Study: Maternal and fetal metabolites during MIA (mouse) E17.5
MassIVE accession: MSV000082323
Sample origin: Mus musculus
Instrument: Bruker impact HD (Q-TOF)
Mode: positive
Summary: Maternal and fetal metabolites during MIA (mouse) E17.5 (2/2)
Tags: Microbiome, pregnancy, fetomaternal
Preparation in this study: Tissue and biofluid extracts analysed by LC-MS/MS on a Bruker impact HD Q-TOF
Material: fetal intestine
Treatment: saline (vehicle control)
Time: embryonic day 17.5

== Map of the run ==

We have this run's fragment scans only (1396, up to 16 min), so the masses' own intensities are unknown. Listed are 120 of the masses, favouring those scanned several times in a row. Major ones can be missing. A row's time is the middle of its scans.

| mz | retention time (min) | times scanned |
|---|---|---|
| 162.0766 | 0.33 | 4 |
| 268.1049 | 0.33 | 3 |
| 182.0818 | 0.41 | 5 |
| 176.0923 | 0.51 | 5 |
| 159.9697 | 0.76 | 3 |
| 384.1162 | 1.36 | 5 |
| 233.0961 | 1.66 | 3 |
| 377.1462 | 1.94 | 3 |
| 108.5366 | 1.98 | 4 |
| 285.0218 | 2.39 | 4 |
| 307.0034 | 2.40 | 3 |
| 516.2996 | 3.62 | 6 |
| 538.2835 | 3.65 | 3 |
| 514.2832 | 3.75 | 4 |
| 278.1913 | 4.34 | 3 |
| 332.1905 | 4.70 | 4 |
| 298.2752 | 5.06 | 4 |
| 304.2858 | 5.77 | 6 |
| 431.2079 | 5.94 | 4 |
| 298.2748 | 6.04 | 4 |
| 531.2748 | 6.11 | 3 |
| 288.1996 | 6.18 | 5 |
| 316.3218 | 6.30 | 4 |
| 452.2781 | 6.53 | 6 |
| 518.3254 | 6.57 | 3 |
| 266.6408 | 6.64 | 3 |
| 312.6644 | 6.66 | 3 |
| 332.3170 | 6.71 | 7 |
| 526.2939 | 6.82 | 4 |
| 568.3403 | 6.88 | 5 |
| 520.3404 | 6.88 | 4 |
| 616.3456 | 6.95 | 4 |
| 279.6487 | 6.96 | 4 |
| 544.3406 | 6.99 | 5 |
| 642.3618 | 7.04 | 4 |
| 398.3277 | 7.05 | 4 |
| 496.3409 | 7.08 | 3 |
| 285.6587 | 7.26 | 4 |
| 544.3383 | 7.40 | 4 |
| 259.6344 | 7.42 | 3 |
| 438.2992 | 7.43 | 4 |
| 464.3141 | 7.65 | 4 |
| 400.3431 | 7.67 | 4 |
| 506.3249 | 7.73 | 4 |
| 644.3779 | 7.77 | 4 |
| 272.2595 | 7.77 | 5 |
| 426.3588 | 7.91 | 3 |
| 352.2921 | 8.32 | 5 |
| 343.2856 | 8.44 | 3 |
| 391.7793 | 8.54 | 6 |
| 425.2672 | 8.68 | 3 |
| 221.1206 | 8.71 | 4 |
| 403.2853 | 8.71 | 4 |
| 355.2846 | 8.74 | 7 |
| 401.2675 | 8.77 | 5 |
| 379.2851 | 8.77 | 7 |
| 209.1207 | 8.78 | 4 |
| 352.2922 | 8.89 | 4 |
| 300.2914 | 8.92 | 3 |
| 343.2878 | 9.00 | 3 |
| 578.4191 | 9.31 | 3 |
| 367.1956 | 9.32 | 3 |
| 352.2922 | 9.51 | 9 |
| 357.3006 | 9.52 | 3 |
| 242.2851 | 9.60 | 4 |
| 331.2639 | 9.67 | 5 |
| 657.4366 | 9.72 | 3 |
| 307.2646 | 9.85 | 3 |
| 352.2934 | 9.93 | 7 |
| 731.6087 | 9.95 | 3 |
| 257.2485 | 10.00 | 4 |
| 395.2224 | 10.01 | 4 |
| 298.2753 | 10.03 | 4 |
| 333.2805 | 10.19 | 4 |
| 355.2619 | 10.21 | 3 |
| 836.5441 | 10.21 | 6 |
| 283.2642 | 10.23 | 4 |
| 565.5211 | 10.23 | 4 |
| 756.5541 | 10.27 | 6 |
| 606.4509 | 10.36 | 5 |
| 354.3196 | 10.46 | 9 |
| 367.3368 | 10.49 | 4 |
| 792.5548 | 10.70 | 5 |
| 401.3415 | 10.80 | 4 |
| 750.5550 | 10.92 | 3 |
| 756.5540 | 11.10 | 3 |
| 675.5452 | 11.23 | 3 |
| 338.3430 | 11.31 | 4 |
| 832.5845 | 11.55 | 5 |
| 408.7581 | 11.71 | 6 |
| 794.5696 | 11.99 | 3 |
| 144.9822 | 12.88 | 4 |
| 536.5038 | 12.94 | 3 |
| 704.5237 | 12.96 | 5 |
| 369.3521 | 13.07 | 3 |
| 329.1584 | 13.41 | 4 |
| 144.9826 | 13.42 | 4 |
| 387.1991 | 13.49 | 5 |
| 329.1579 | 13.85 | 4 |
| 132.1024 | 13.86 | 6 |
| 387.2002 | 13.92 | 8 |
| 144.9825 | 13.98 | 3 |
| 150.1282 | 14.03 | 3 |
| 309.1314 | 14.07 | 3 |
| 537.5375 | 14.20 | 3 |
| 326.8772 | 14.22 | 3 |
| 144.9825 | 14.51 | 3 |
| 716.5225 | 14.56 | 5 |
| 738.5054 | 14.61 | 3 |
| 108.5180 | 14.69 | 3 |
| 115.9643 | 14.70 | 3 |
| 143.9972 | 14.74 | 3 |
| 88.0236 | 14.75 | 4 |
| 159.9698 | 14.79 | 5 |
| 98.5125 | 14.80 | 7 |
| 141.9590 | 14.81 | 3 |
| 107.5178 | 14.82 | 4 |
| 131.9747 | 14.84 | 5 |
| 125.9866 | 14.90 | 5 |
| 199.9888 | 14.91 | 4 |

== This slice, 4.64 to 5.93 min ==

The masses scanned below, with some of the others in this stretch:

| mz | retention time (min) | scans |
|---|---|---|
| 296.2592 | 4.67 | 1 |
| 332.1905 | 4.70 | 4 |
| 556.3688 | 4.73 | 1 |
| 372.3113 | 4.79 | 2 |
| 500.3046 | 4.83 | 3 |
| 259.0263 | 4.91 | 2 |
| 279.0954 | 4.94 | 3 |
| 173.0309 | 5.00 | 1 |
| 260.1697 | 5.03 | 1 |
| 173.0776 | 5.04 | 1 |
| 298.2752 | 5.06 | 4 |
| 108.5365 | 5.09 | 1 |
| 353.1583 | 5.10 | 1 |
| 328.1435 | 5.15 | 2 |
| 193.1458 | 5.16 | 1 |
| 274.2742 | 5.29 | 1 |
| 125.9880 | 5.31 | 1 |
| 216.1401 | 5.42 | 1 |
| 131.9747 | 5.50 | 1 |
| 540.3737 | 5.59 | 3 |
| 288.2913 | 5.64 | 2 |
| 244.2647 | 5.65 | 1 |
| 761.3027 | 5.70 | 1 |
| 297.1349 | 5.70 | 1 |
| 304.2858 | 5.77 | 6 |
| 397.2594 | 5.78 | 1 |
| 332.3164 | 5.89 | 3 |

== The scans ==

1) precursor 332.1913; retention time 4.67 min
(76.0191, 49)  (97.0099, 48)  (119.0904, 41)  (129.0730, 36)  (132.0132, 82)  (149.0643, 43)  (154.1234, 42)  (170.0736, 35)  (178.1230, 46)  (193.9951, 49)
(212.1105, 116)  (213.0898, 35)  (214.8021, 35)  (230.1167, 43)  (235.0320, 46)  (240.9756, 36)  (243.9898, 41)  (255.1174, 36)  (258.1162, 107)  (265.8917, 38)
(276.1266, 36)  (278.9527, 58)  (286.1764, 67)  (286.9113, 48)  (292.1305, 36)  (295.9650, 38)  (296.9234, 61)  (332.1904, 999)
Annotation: By mass alone: 154.1234 C9H16NO+.

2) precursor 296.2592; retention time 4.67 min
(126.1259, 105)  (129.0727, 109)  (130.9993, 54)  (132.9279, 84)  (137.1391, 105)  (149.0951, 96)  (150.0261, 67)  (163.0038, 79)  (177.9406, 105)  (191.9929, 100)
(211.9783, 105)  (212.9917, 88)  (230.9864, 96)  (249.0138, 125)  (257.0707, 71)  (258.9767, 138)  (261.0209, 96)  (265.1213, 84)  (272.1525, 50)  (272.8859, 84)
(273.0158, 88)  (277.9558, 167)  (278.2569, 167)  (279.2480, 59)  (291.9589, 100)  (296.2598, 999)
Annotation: Best ion formula, uncertain: C18H34NO2+. Much of the strong signal is not assigned to this ion.

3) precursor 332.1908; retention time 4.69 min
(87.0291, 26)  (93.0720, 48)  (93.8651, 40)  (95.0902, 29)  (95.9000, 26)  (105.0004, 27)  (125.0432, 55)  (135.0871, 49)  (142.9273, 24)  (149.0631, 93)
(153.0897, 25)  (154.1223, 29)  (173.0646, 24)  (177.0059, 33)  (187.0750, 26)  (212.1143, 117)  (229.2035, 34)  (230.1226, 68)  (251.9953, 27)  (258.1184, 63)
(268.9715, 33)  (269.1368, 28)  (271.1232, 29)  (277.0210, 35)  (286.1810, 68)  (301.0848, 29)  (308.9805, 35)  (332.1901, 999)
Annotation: Unassigned.

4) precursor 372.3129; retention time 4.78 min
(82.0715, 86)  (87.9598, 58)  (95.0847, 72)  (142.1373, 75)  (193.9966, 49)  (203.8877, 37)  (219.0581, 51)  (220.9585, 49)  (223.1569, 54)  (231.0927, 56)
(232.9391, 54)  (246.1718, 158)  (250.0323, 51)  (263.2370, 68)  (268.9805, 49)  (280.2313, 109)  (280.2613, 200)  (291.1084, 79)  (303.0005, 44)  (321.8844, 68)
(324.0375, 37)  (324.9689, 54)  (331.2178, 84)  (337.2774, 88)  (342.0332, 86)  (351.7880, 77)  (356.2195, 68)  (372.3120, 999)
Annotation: Best ion formula, uncertain: C21H42NO4+. A better scan would help confirm this.

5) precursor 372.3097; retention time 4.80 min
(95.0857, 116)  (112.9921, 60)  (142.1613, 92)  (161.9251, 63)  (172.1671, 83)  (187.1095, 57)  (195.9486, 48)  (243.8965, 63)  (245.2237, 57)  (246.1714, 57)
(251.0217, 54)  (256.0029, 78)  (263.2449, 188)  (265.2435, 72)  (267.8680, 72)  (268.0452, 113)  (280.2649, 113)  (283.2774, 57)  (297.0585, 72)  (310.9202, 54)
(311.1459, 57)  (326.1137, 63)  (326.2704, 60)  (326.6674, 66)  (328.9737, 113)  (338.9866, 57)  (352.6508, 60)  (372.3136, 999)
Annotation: Best ion formula, uncertain: C21H42NO4+. A better scan would help confirm this.

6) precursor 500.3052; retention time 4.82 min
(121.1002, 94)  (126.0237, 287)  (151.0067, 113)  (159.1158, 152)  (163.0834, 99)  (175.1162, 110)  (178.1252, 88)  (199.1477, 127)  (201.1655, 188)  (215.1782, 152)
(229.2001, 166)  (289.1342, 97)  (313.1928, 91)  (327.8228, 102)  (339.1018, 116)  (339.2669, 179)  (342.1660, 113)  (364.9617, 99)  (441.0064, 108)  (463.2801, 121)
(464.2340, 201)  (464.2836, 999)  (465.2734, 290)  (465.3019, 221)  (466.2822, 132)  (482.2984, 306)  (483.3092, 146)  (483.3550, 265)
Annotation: Tentatively Taurodeoxycholic acid, CC(CCC(=O)NCCS(=O)(=O)O)C1CCC2C3CCC4CC(O)CCC4(C)C3CC(O)C12C or a related isomer (C26H45NO6S, [M+H]+).

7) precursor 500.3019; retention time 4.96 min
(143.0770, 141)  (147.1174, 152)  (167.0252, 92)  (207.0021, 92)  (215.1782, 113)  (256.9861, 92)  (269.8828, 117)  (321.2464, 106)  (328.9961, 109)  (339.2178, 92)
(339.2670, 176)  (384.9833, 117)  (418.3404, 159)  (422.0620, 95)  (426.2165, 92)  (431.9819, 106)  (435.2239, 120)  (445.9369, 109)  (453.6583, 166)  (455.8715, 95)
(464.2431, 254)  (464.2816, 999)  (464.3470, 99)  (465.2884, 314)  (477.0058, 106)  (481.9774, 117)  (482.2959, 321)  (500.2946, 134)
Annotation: Best ion formula, uncertain: C29H42NO6+.

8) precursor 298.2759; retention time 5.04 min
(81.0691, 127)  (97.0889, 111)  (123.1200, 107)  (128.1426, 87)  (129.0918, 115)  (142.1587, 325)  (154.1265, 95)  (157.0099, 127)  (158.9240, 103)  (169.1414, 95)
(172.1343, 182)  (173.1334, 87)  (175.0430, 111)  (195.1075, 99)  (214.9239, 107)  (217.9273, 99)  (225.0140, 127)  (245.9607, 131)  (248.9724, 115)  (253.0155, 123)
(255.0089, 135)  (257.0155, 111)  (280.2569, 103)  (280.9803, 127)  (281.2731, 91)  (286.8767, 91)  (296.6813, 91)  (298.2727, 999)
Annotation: Best ion formula, uncertain: C18H36NO2+. A better scan would help confirm this.

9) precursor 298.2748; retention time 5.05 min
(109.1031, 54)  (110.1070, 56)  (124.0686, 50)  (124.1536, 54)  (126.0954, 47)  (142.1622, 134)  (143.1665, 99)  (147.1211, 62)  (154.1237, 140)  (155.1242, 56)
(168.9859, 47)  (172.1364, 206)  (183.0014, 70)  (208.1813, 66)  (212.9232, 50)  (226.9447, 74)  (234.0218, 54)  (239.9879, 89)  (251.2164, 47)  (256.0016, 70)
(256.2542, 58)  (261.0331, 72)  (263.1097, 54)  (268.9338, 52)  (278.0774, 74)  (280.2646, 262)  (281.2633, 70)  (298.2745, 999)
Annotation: The ion is C18H36NO2+.

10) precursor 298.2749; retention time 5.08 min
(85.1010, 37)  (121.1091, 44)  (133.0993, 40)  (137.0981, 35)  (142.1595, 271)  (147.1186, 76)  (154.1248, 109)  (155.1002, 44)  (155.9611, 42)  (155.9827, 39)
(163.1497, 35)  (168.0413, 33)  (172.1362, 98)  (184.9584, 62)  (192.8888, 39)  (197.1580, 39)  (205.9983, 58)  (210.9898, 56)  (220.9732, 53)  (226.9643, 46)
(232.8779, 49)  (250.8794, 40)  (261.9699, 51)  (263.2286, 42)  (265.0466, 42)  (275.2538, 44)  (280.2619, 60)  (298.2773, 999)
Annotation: By mass alone: 142.1595 C9H20N+, 85.1010 C6H13+.

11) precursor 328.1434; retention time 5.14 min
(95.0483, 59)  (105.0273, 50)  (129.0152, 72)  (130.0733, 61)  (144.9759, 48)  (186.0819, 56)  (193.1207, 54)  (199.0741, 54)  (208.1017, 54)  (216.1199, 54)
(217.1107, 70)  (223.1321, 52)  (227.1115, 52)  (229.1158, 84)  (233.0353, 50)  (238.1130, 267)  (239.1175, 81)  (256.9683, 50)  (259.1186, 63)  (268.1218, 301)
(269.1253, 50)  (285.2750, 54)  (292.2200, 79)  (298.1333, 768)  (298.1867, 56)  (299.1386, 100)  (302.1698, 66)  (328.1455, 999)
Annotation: Neutral losses: CH2O to 298.1333, C2H4O2 to 268.1218.

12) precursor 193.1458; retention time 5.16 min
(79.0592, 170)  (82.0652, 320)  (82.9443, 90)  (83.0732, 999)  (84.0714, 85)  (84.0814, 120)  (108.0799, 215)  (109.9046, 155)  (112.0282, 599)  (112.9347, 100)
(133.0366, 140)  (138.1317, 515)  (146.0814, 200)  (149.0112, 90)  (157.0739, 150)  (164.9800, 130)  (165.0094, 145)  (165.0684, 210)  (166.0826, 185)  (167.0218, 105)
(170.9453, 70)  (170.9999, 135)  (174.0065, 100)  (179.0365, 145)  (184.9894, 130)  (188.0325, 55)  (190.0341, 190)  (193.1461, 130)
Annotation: By mass alone: 84.0814 C5H10N+, 82.0652 C5H8N+.

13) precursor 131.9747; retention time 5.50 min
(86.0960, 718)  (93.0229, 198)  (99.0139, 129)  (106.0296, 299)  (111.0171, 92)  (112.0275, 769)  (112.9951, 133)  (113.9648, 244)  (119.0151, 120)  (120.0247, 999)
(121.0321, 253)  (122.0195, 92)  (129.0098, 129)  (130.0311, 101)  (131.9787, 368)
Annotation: Neutral losses: H2O to 113.9648.

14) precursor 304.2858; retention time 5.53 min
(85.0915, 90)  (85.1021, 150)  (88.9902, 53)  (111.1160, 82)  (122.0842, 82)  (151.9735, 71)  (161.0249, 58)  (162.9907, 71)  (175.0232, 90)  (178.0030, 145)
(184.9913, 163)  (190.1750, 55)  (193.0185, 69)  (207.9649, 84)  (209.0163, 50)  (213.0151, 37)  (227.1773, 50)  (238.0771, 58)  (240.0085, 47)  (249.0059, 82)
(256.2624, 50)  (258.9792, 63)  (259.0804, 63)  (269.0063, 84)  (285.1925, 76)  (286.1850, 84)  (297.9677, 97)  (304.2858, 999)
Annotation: Best ion formula, uncertain: C17H38NO3+. A better scan would help confirm this.

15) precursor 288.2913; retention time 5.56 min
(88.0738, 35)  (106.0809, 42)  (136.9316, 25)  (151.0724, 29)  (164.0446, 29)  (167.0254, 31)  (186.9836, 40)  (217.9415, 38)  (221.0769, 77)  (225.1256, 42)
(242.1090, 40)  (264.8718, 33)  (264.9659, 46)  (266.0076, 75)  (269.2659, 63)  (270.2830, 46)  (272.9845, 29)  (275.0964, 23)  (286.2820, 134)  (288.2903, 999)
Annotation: Best ion formula, uncertain: C17H38NO2+. A better scan would help confirm this.

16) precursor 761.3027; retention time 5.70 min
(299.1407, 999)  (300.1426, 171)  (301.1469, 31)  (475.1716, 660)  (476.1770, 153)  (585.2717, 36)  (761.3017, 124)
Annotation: Tentatively Bilirubin glucuronide, C=CC1=C(C)C(=Cc2[nH]c(Cc3[nH]c(C=C4NC(=O)C(C)=C4C=C)c(C)c3CCC(=O)O)c(CCC(=O)OC3OC(C(=O)O)C(O)C(O)C3O)c2C)NC1=O or a related isomer (C39H44N4O12, [M+H]+). Estimated probability 0.53. Class: Tetrapyrroles and derivatives.
Chance of each structure for C39H44N4O12 [M+H]+:
- 23% Bilirubin glucuronide, C=CC1=C(C)C(=Cc2[nH]c(Cc3[nH]c(C=C4NC(=O)C(C)=C4C=C)c(C)c3CCC(=O)O)c(CCC(=O)OC3OC(C(=O)O)C(O)C(O)C3O)c2C)NC1=O
- 21% mono(glucosyluronic acid)bilirubin, C=CC1=C(C)C(=Cc2[nH]c(Cc3[nH]c(C=C4NC(=O)C(C)=C4C=C)c(C)c3CCC(=O)OC3OC(C(=O)O)C(O)C(O)C3O)c(CCC(=O)O)c2C)NC1=O
- 3% C=CC1=C(C)C(=Cc2[nH]c(Cc3[nH]c(C=C4NC(=O)C(C)=C4C=C)c(C)c3CCC(=O)O)c(CCC(=O)OC3C(O)C(O)OC(C(=O)O)C3O)c2C)NC1=O
- 3% C=CC1=C(C)C(=Cc2[nH]c(Cc3[nH]c(C=C4NC(=O)C(C)=C4C=C)c(C)c3CCC(=O)O)c(CCC(=O)OC3C(O)OC(C(=O)O)C(O)C3O)c2C)NC1=O
- 50% none of these
Peaks:
- m/z 299.1407 C17H19N2O3+
- m/z 475.1716 C23H27N2O9+
- m/z 761.3017 precursor

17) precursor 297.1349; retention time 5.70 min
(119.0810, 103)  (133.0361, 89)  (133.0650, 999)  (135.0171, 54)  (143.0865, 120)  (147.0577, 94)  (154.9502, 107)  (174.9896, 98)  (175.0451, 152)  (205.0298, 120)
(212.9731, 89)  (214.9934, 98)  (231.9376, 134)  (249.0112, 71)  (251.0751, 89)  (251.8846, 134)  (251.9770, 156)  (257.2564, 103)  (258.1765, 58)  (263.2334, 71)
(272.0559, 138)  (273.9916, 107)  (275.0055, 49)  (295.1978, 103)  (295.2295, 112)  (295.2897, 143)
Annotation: By mass alone: 143.0865 C11H11+, 119.0810 C4H11N2O2+.

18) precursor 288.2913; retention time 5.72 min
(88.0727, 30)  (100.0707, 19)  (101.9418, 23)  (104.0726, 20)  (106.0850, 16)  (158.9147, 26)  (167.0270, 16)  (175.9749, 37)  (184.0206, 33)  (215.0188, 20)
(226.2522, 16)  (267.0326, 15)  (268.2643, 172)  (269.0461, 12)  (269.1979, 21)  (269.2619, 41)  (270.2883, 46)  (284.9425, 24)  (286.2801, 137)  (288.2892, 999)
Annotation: Best ion formula, uncertain: C17H38NO2+. A better scan would help confirm this.

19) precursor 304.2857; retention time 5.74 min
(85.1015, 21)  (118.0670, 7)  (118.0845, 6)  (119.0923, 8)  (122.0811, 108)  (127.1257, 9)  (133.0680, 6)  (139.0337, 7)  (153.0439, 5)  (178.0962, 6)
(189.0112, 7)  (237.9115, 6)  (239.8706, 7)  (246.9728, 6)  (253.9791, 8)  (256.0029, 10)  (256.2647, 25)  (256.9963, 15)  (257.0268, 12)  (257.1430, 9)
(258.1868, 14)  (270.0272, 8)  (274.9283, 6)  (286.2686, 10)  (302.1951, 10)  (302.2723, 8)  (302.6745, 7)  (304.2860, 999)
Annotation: Best ion formula, uncertain: C17H38NO3+. Estimated probability 0.79.
Peaks:
- m/z 85.1015 C6H13+
- m/z 122.0811 C4H12NO3+
- m/z 256.2647 C16H34NO+ (CH4O2 lost)
- m/z 304.2860 precursor

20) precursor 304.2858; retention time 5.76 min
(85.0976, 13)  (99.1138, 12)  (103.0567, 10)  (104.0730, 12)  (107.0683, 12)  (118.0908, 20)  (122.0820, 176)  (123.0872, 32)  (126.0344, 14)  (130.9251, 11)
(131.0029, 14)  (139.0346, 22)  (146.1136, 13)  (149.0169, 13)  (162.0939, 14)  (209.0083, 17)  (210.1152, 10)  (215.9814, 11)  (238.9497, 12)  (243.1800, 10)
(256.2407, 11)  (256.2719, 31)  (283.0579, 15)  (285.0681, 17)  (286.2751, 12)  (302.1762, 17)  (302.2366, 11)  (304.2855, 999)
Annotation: Best ion formula, uncertain: C17H38NO3+. Estimated probability 0.58.
Peaks:
- m/z 122.0820 C4H12NO3+
- m/z 286.2751 C17H36NO2+ (H2O lost)
- m/z 304.2855 precursor

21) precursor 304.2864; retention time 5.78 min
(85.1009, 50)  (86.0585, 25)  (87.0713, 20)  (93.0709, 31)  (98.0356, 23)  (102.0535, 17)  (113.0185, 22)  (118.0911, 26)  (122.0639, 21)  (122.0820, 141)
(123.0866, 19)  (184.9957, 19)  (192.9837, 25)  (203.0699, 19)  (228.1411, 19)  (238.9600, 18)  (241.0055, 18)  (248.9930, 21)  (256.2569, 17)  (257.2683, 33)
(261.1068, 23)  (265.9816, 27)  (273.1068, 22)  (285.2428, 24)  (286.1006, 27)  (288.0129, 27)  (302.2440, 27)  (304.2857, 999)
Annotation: Best ion formula, uncertain: C17H38NO3+. A better scan would help confirm this.

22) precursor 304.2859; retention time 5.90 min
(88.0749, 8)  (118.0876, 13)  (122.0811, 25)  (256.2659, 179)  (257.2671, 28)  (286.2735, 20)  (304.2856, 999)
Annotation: Best ion formula, uncertain: C17H38NO3+. A better scan would help confirm this.

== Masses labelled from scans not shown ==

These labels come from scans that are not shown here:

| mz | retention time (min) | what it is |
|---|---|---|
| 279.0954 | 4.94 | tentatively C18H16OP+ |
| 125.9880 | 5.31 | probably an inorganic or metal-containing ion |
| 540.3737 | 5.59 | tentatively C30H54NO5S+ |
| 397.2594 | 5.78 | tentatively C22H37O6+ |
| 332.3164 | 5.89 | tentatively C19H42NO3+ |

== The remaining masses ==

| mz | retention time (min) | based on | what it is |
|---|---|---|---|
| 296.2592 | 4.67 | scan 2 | tentatively C18H34NO2+ (the spectrum may be mixed) |
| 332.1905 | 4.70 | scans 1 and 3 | unlabelled |
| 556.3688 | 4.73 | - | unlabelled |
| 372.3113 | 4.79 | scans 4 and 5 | tentatively C21H42NO4+ |
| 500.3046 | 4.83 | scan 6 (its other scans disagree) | tentatively Taurodeoxycholic acid or an isomer, C26H45NO6S [M+H]+ |
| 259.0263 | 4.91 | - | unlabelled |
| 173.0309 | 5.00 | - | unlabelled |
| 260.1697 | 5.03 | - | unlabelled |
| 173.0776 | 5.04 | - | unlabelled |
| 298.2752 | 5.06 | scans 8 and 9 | tentatively C18H36NO2+ |
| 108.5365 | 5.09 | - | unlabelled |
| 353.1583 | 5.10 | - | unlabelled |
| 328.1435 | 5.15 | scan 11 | unlabelled |
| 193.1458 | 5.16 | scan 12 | unlabelled |
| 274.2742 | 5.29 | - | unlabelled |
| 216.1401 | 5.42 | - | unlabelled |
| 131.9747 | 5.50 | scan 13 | unlabelled |
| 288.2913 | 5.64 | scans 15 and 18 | tentatively C17H38NO2+ |
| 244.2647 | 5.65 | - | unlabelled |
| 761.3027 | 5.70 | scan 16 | tentatively Bilirubin glucuronide or an isomer, C39H44N4O12 [M+H]+ |
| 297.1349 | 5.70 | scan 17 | unlabelled |
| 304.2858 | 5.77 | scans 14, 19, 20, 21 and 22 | tentatively C17H38NO3+ |